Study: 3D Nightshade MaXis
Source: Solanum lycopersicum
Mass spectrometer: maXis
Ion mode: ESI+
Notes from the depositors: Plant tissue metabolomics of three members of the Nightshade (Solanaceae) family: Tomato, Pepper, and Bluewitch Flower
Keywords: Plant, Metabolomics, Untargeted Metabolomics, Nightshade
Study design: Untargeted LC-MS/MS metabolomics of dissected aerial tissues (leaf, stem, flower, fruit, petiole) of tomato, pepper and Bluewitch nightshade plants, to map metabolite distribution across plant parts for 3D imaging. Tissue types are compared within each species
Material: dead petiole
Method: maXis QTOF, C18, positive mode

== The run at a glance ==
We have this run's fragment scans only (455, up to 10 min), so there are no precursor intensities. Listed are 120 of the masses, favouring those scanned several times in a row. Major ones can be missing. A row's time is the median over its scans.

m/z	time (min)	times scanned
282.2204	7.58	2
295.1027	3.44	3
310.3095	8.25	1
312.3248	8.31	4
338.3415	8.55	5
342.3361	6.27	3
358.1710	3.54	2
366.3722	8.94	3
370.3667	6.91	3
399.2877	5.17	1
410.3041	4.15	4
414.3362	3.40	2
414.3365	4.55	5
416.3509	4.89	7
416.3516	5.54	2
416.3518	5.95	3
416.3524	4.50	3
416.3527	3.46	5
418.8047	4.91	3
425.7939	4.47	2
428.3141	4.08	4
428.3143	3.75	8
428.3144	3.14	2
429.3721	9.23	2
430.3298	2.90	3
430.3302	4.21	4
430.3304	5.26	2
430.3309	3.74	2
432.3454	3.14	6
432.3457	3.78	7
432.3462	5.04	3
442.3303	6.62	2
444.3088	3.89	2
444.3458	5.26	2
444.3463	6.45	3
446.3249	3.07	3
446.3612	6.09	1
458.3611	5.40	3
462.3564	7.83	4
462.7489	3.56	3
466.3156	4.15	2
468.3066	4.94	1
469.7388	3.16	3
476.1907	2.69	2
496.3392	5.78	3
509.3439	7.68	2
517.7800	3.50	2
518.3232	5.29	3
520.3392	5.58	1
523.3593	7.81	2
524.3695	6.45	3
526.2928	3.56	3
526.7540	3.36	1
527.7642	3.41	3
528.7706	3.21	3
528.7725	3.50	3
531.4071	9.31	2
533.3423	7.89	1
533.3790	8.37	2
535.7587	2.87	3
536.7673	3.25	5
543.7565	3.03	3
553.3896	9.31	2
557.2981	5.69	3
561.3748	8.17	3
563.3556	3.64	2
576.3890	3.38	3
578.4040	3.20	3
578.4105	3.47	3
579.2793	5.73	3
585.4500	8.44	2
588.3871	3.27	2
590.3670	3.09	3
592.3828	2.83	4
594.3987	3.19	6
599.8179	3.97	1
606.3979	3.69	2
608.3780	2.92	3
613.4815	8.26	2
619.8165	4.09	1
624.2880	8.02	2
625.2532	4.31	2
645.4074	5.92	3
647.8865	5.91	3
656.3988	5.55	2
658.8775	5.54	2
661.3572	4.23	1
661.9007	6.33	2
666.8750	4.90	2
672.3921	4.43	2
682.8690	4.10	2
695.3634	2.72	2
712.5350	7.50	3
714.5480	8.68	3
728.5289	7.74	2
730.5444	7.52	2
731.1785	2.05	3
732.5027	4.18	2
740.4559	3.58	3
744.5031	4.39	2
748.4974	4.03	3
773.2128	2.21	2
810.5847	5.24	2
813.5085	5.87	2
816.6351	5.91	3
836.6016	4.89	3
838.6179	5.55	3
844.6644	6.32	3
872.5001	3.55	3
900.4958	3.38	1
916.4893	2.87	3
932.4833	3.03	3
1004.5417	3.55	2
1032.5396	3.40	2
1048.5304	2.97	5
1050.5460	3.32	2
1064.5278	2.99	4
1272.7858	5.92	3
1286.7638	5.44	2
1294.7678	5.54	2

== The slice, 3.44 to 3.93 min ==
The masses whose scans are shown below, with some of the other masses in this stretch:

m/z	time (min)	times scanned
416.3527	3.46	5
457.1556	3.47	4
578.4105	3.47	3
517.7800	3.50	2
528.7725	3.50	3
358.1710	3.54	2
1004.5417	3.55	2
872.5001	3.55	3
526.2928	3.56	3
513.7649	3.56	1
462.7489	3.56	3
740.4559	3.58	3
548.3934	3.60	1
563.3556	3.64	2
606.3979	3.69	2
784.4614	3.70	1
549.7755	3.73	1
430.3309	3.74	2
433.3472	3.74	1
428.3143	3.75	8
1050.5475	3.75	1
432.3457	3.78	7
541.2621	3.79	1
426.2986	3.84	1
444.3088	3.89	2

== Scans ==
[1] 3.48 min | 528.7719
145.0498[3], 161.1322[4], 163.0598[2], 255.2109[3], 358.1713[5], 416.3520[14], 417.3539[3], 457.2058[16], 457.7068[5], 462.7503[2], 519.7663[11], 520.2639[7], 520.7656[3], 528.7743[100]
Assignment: No annotation.

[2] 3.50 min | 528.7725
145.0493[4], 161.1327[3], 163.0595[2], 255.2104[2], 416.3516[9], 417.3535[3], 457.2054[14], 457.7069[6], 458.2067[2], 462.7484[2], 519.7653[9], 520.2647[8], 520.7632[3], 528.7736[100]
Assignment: Unassigned.

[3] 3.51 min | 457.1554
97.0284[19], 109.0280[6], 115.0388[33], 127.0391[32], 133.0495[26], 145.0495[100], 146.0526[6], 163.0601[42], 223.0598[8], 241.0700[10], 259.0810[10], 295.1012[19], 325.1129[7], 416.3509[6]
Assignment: The ion is C17H29O14+. Confidence 0.97. Class: Organooxygen compounds.
Annotated peaks:
m/z 325.1129 C12H21O10+ (loss of C5H8O4)
m/z 295.1012 C11H19O9+ (loss of C6H10O5)
m/z 259.0810 C11H15O7+ (loss of C6H14O7)
m/z 241.0700 C11H13O6+
m/z 223.0598 C11H11O5+
m/z 163.0601 C6H11O5+
m/z 145.0495 C6H9O4+
m/z 133.0495 C5H9O4+
m/z 127.0391 C6H7O3+
m/z 115.0388 C5H7O3+
m/z 109.0280 C6H5O2+
m/z 97.0284 C5H5O2+

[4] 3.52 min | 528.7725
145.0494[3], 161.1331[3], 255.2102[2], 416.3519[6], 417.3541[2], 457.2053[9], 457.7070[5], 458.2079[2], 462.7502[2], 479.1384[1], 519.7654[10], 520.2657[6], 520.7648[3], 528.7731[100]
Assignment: Not annotated.

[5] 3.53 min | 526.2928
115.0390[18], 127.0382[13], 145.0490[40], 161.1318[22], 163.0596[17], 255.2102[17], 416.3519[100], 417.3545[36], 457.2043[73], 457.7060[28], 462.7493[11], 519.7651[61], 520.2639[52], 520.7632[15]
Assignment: Small ions: 115.0390 C5H7O3+.

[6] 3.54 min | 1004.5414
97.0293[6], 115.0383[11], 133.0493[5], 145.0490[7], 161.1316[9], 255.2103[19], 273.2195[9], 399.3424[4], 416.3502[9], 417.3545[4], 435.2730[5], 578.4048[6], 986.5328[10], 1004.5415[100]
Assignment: Ion C49H82NO20+, likely [M+H]+ of C49H81NO20; structure open. Confidence 0.97.
Annotated peaks:
m/z 1004.5415 precursor
m/z 986.5328 C49H80NO19+ (loss of H2O)
m/z 578.4048 C33H56NO7+
m/z 435.2730 C25H39O6+
m/z 416.3502 C27H46NO2+
m/z 273.2195 C19H29O+
m/z 145.0490 C6H9O4+
m/z 133.0493 C5H9O4+
m/z 115.0383 C5H7O3+
m/z 97.0293 C5H5O2+

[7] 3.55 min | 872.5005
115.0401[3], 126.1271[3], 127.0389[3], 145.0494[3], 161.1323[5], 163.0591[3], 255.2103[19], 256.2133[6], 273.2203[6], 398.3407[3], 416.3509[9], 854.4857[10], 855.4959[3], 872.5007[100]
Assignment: [M+H]+ of C44H73NO16; a weak lead is CC1CCC2(NC1)OC1CC3C4CCC5CC(OC6OC(CO)C(OC7OC(CO)C(O)C(OC8OCC(O)C(O)C8O)C7O)C(O)C6O)CCC5(C)C4CCC3(C)C1C2C or something close to it. A better scan would help confirm this. Confidence 0.51.
Annotated peaks:
m/z 872.5007 precursor
m/z 854.4857 C44H72NO15+ (loss of H2O)
m/z 416.3509 C27H46NO2+
m/z 398.3407 C27H44NO+
m/z 273.2203 C19H29O+
m/z 163.0591 C6H11O5+
m/z 145.0494 C6H9O4+
m/z 127.0389 C6H7O3+
m/z 126.1271 C8H16N+
m/z 115.0401 C5H7O3+

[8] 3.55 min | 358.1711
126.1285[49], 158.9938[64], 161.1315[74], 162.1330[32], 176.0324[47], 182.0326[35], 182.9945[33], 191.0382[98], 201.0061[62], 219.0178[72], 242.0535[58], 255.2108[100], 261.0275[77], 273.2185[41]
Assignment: Small ions: 126.1285 C8H16N+.

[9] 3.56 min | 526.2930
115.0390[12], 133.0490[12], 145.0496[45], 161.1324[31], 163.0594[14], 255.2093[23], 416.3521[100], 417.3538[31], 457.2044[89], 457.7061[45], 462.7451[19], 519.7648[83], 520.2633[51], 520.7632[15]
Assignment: Small ions: 115.0390 C5H7O3+.

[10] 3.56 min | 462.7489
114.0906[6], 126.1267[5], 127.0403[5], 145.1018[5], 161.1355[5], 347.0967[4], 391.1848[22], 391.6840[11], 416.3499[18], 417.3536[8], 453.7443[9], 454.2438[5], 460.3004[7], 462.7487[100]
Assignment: Small ions: 145.1018 C11H13+, 126.1267 C8H16N+.

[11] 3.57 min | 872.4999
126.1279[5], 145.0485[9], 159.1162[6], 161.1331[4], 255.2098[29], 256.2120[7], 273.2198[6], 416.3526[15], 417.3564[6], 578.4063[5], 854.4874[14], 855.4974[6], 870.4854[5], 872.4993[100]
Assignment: Ion C44H74NO16+, likely [M+H]+ of C44H73NO16; structure open. Confidence 0.96. Class: Steroids and steroid derivatives.
Annotated peaks:
m/z 872.4993 precursor
m/z 854.4874 C44H72NO15+ (loss of H2O)
m/z 578.4063 C33H56NO7+
m/z 416.3526 C27H46NO2+
m/z 273.2198 C19H29O+
m/z 159.1162 C12H15+
m/z 145.0485 C6H9O4+
m/z 126.1279 C8H16N+
Possible structures for C44H73NO16 [M+H]+ (probability):
CC1CCC2(NC1)OC1CC3C4CCC5CC(OC6OC(CO)C(OC7OC(CO)C(O)C(O)C7OC7OCC(O)C(O)C7O)C(O)C6O)CCC5(C)C4CCC3(C)C1C2C (0.07)
CC1CCC2(NC1)OC1CC3C4CCC5CC(OC6OC(CO)C(O)C(OC7OCC(O)C(O)C7O)C6OC6OC(CO)C(O)C(O)C6O)CCC5(C)C4CCC3(C)C1C2C (in silico) (0.03)
something else (0.90)

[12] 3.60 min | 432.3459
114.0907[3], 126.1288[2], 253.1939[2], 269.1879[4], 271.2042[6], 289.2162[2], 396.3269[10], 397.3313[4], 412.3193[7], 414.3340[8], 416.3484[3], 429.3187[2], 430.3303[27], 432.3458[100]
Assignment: Ion C27H46NO3+, likely [M+H]+ of C27H45NO3; structure open.

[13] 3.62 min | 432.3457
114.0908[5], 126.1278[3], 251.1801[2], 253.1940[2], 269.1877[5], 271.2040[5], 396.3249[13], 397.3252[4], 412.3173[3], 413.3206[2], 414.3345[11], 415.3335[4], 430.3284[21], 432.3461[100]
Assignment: Ion C27H46NO3+, likely [M+H]+ of C27H45NO3; structure open.

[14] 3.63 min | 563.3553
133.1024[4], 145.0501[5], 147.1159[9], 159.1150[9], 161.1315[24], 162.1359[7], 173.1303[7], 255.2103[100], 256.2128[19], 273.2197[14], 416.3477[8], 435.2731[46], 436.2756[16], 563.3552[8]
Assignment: The ion is C32H51O8+. Confidence 0.98. Class: Steroids and steroid derivatives.
Annotated peaks:
m/z 563.3552 precursor
m/z 435.2731 C25H39O6+ (loss of C7H12O2)
m/z 273.2197 C19H29O+
m/z 145.0501 C6H9O4+

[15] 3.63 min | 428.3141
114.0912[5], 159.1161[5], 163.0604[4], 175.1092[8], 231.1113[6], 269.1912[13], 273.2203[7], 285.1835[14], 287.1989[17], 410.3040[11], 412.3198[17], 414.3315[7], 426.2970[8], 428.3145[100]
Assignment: Best ion formula, uncertain: C27H42NO3+. Confidence 0.83.
Annotated peaks:
m/z 428.3145 precursor
m/z 410.3040 C27H40NO2+ (loss of H2O)
m/z 287.1989 C19H27O2+ (loss of C8H15NO)
m/z 285.1835 C19H25O2+ (loss of C8H17NO)
m/z 273.2203 C19H29O+ (loss of C8H13NO2)
m/z 269.1912 C19H25O+ (loss of C8H17NO2)
m/z 159.1161 C12H15+
m/z 114.0912 C6H12NO+
Possible structures for C27H41NO3 [M+H]+ (probability):
CC1CCC2(NC1)OC1CC3C4C(=O)C=C5CC(O)CCC5(C)C4CCC3(C)C1C2C (0.29)
CC1CNC2C(C1)OC1(CCC3C4CC=C5CC(O)CCC5(C)C4CC34OC14C)C2C (0.05)
something else (0.66)

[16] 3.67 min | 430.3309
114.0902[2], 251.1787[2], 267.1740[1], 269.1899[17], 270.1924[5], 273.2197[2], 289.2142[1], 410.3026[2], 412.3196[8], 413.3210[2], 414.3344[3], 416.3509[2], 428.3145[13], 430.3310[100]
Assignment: The ion is C27H44NO3+.

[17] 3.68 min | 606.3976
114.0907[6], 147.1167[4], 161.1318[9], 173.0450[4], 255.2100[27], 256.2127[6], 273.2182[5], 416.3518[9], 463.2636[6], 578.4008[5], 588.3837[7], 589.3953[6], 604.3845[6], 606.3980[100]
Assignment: Ion C34H56NO8+, likely [M+H]+ of C34H55NO8; structure open. Confidence 0.71.
Annotated peaks:
m/z 606.3980 precursor
m/z 578.4008 C33H56NO7+ (loss of CO)
m/z 416.3518 C27H46NO2+ (loss of C7H10O6)
m/z 173.0450 C7H9O5+
m/z 114.0907 C6H12NO+
Possible structures for C34H55NO8 [M+H]+ (probability):
COC(=O)C1OC(OC2CCC3(C)C(CCC4C3CCC3(C)C4CC4OC5(CCC(C)CN5)C(C)C43)C2)C(O)C(O)C1O (in silico) (0.13)
something else (0.87)

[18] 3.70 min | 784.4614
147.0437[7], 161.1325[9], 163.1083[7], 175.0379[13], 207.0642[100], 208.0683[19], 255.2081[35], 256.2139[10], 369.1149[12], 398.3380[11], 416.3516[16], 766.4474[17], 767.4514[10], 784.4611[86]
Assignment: Ion C44H66NO11+, likely [M+H]+ of C44H65NO11; structure open. Confidence 0.91.
Annotated peaks:
m/z 784.4611 precursor
m/z 766.4474 C44H64NO10+ (loss of H2O)
m/z 416.3516 C27H46NO2+
m/z 207.0642 C11H11O4+
m/z 175.0379 C10H7O3+
m/z 147.0437 C9H7O2+
Possible structures for C44H65NO11 [M+H]+ (probability):
COc1cc(C=CC(=O)OCC2OC(OC3CCC4(C)C(CCC5C4CCC4(C)C5CC5OC6(CCC(C)CN6)C(C)C54)C3)C(O)C(O)C2O)cc(OC)c1O (in silico) (0.14)
COc1cc(C=CC(=O)OC2C(OC3CCC4(C)C(CCC5C4CCC4(C)C5CC5OC6(CCC(C)CN6)C(C)C54)C3)OC(CO)C(O)C2O)cc(OC)c1O (in silico) (0.05)
something else (0.81)

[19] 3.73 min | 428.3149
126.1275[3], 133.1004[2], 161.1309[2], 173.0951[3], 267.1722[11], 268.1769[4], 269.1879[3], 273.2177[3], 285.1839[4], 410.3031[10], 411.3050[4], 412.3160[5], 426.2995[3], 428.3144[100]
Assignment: Ion C27H42NO3+, likely [M+H]+ of C27H41NO3; structure open. Confidence 0.90.
Annotated peaks:
m/z 428.3144 precursor
m/z 410.3031 C27H40NO2+ (loss of H2O)
m/z 285.1839 C19H25O2+ (loss of C8H17NO)
m/z 269.1879 C19H25O+ (loss of C8H17NO2)
m/z 267.1722 C19H23O+ (loss of C8H19NO2)
m/z 173.0951 C12H13O+
m/z 133.1004 C10H13+
m/z 126.1275 C8H16N+
Possible structures for C27H41NO3 [M+H]+ (probability):
CC1CCC2(NC1)OC1CC3C4C(=O)C=C5CC(O)CCC5(C)C4CCC3(C)C1C2C (0.27)
something else (0.73)

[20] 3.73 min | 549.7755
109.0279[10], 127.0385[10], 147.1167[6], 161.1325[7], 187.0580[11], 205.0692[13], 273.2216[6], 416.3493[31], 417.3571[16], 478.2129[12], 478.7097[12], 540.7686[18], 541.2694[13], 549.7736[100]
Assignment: Unassigned.

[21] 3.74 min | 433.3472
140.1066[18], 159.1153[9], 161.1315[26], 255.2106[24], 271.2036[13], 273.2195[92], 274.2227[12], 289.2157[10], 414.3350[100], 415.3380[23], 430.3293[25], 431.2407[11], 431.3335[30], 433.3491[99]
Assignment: Ion C27H46NO3+, likely [M+H]+ of C27H45NO3; structure open. Confidence 0.87. Class: Steroids and steroid derivatives. What was isolated is the M+1 isotope of that ion.

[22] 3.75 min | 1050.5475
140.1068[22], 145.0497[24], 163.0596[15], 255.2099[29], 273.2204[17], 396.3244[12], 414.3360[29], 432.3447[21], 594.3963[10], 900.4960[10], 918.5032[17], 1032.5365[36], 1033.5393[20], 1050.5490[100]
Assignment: Ion C50H84NO22+, likely [M+H]+ of C50H83NO22; structure open. Confidence 0.95.
Annotated peaks:
m/z 1050.5490 precursor
m/z 1032.5365 C50H82NO21+ (loss of H2O)
m/z 918.5032 C45H76NO18+ (loss of C5H8O4)
m/z 432.3447 C27H46NO3+
m/z 414.3360 C27H44NO2+
m/z 396.3244 C27H42NO+
m/z 273.2204 C19H29O+
m/z 163.0596 C6H11O5+
m/z 145.0497 C6H9O4+
m/z 140.1068 C8H14NO+
Possible structures for C50H83NO22 [M+H]+ (probability):
Lycoperoside H, CC1CNC2C(C)C3C(CC4C5CCC6CC(OC7OC(CO)C(OC8OC(CO)C(O)C(OC9OCC(O)C(O)C9O)C8OC8OC(CO)C(O)C(O)C8O)C(O)C7O)CCC6(C)C5CCC43C)OC2(O)C1 (0.20)
CC1CNC2(OC3CC4C5CCC6CC(OC7OC(CO)C(OC8OC(CO)C(O)C(OC9OCC(O)C(O)C9O)C8OC8OC(CO)C(O)C(O)C8O)C(O)C7O)CCC6(C)C5CCC4(C)C3C2C)C(O)C1 (in silico) (0.14)
CC1CCC2(CC3OC4C5CCC6CC(OC7OC(CO)C(OC8C(CO)OC(O)C(OOC9OC(CO)C(O)C(O)C9O)C8OC8CC(O)C(O)C(O)O8)C(O)C7O)CCC6(C)C5CCC4(C)C3C2C)NC1 (0.03)
something else (0.63)

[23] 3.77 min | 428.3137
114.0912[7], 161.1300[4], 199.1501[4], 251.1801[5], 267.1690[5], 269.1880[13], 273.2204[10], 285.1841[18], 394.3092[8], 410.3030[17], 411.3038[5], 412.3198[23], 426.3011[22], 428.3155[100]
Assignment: The ion is C27H42NO3+. Confidence 0.96.
Annotated peaks:
m/z 428.3155 precursor
m/z 410.3030 C27H40NO2+ (loss of H2O)
m/z 285.1841 C19H25O2+ (loss of C8H17NO)
m/z 273.2204 C19H29O+ (loss of C8H13NO2)
m/z 269.1880 C19H25O+ (loss of C8H17NO2)
m/z 251.1801 C19H23+ (loss of C8H19NO3)
m/z 114.0912 C6H12NO+

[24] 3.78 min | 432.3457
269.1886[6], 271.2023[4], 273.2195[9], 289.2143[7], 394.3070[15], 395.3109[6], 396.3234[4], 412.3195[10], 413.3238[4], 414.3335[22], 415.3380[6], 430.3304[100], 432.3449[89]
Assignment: The ion is C27H46NO3+. May be an in-source fragment.

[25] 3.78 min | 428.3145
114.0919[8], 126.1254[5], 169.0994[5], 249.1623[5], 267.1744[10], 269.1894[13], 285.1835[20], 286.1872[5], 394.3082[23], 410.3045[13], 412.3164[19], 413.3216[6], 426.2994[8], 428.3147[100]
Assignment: Ion C27H42NO3+, likely [M+H]+ of C27H41NO3; structure open.

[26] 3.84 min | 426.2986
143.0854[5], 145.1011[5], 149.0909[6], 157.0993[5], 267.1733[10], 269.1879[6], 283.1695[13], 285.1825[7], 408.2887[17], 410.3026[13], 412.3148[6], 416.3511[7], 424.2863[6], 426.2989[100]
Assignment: Best ion formula, uncertain: C27H40NO3+. Confidence 0.76.
Annotated peaks:
m/z 426.2989 precursor
m/z 408.2887 C27H38NO2+ (loss of H2O)
m/z 285.1825 C19H25O2+ (loss of C8H15NO)
m/z 283.1695 C19H23O2+ (loss of C8H17NO)
m/z 269.1879 C19H25O+ (loss of C8H15NO2)
m/z 267.1733 C19H23O+ (loss of C8H17NO2)
m/z 145.1011 C11H13+
m/z 143.0854 C11H11+

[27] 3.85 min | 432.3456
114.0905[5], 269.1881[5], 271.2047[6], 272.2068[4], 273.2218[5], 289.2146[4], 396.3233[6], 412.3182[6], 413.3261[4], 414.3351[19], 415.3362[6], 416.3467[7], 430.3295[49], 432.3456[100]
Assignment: Ion C27H46NO3+, likely [M+H]+ of C27H45NO3; structure open.

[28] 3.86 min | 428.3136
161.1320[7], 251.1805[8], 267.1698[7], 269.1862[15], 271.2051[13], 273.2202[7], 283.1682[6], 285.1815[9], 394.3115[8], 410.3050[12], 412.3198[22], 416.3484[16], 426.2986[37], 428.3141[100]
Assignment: The ion is C27H42NO3+. A better scan would help confirm this.

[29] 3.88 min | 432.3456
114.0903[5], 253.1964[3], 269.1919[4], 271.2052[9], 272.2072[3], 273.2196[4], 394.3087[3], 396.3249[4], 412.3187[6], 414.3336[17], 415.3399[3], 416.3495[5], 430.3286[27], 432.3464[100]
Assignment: Ion C27H46NO3+, likely [M+H]+ of C27H45NO3; structure open.

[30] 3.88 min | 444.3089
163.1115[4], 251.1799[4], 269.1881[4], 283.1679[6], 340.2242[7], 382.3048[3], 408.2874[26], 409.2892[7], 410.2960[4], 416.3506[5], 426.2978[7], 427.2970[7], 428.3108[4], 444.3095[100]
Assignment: Best ion formula, uncertain: C27H42NO4+. Confidence 0.75.
Annotated peaks:
m/z 444.3095 precursor
m/z 426.2978 C27H40NO3+ (loss of H2O)
m/z 408.2874 C27H38NO2+ (loss of 2 H2O)
m/z 340.2242 C22H30NO2+ (loss of C5H12O2)
m/z 283.1679 C19H23O2+ (loss of C8H19NO2)
m/z 269.1881 C19H25O+ (loss of C8H17NO3)
m/z 251.1799 C19H23+ (loss of C8H19NO4)
m/z 163.1115 C11H15O+

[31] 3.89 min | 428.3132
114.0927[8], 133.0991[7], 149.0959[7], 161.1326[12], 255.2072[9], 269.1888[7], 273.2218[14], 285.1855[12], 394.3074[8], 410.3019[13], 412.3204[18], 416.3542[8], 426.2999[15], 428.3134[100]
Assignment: The ion is C27H42NO3+. A better scan would help confirm this.

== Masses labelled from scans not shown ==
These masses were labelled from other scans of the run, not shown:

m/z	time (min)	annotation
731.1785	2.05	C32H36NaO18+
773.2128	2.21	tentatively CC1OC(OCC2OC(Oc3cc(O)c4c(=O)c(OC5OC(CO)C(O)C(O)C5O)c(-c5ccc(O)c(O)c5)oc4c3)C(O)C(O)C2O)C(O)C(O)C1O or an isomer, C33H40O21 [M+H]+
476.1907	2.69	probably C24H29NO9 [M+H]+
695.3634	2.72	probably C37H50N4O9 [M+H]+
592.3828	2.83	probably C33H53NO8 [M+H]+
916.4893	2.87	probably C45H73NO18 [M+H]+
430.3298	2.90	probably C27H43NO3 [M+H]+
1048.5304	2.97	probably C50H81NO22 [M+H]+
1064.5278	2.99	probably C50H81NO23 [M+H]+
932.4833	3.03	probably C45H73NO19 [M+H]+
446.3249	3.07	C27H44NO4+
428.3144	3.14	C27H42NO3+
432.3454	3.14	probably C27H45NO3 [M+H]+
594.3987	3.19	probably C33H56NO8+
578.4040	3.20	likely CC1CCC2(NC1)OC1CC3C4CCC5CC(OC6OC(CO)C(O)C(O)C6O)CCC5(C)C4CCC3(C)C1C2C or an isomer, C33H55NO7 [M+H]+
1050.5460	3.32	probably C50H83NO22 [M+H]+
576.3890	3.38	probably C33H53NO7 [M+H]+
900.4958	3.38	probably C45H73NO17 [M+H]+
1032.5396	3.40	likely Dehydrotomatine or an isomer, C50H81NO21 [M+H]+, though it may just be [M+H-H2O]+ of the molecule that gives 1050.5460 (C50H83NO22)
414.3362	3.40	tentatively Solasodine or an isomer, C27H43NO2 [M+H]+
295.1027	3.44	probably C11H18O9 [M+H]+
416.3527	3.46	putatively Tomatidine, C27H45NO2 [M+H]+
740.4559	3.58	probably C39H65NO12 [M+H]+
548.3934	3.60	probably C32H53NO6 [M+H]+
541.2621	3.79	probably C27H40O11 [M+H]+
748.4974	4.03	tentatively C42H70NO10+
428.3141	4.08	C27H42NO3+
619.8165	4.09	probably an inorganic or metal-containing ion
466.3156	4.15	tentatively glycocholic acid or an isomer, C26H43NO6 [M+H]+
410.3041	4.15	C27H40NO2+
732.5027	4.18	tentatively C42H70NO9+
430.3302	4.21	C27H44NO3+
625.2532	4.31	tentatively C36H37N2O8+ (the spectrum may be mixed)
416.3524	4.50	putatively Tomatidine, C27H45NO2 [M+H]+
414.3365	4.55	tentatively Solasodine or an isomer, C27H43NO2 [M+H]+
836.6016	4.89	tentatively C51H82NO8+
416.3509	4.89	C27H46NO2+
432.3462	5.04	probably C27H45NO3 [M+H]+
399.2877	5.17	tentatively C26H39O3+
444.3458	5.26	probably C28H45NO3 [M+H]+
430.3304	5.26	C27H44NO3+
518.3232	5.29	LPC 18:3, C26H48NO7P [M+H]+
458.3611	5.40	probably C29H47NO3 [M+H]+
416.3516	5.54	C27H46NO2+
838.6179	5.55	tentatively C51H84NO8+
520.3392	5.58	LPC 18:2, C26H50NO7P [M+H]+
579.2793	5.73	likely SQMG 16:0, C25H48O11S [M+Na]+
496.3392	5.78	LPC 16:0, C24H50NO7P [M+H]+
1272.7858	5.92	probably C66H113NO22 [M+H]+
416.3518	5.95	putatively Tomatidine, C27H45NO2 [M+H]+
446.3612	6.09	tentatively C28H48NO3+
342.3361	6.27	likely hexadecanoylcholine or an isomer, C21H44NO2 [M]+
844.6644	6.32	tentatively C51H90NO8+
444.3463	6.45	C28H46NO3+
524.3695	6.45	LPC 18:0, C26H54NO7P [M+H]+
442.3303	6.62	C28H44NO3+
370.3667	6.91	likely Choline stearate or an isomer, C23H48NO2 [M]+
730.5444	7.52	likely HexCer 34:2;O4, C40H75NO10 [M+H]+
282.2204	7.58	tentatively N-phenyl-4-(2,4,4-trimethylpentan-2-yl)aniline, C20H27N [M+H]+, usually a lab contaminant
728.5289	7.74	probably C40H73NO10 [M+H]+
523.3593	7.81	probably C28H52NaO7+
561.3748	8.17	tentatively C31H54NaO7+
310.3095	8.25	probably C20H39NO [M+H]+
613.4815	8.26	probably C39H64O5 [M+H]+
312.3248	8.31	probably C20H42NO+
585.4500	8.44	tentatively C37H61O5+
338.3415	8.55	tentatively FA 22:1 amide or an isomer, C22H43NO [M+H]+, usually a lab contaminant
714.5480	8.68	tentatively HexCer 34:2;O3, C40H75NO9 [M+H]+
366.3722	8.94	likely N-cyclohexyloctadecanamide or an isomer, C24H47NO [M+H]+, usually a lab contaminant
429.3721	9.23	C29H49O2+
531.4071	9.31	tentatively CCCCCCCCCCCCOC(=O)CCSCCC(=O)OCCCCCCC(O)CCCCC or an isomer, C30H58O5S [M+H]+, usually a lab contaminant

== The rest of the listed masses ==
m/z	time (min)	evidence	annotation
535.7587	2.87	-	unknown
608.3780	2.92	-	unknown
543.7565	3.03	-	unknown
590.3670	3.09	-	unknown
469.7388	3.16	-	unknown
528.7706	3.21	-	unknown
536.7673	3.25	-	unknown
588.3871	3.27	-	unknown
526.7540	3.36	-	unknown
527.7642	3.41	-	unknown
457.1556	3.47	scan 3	C17H29O14+
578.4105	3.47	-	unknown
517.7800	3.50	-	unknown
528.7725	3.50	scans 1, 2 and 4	unknown
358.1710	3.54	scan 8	unknown
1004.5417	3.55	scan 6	probably C49H81NO20 [M+H]+
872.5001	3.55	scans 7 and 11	tentatively CC1CCC2(NC1)OC1CC3C4CCC5CC(OC6OC(CO)C(OC7OC(CO)C(O)C(OC8OCC(O)C(O)C8O)C7O)C(O)C6O)CCC5(C)C4CCC3(C)C1C2C or an isomer, C44H73NO16 [M+H]+
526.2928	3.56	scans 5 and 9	unknown
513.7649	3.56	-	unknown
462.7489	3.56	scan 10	unknown
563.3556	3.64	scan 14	C32H51O8+
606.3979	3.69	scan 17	probably C34H55NO8 [M+H]+
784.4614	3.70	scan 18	probably C44H65NO11 [M+H]+
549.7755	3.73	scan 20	unknown
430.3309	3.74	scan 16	probably C27H44NO3+
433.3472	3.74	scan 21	perhaps an isotope peak of C27H46NO3+
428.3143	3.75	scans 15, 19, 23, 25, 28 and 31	probably C27H41NO3 [M+H]+
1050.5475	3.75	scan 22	probably C50H83NO22 [M+H]+
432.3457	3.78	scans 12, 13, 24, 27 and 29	probably C27H45NO3 [M+H]+
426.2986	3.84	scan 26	tentatively C27H40NO3+
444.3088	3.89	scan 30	tentatively C27H42NO4+
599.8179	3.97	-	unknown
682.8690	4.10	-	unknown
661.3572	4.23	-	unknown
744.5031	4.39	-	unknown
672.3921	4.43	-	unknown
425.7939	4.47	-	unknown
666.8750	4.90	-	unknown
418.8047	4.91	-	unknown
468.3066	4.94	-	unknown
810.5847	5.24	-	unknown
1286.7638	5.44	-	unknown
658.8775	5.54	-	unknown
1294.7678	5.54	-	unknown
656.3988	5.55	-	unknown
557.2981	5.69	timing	probably [M+H]+ of the molecule that gives 579.2793 (likely SQMG 16:0)
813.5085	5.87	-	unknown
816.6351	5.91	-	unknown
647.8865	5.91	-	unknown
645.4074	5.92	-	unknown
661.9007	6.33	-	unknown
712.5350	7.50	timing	probably [M+H-H2O]+ of the molecule that gives 730.5444 (likely HexCer 34:2;O4)
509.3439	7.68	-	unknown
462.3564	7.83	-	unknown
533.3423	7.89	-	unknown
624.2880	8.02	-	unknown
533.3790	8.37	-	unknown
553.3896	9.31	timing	probably [M+Na]+ of the molecule that gives 531.4071 (tentatively CCCCCCCCCCCCOC(=O)CCSCCC(=O)OCCCCCCC(O)CCCCC or an isomer), usually a lab contaminant

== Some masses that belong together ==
- At 5.73 min, 2 masses probably come from one molecule, likely SQMG 16:0 (C25H48O11S): 579.2793 [M+Na]+ and 557.2981 [M+H]+.
- At 7.52 min, 2 masses probably come from one molecule, likely HexCer 34:2;O4 (C40H75NO10): 730.5444 [M+H]+ and 712.5350 [M+H-H2O]+.
- At 9.31 min, 2 masses probably come from one molecule, tentatively CCCCCCCCCCCCOC(=O)CCSCCC(=O)OCCCCCCC(O)CCCCC or an isomer (C30H58O5S), usually a lab contaminant: 531.4071 [M+H]+ and 553.3896 [M+Na]+.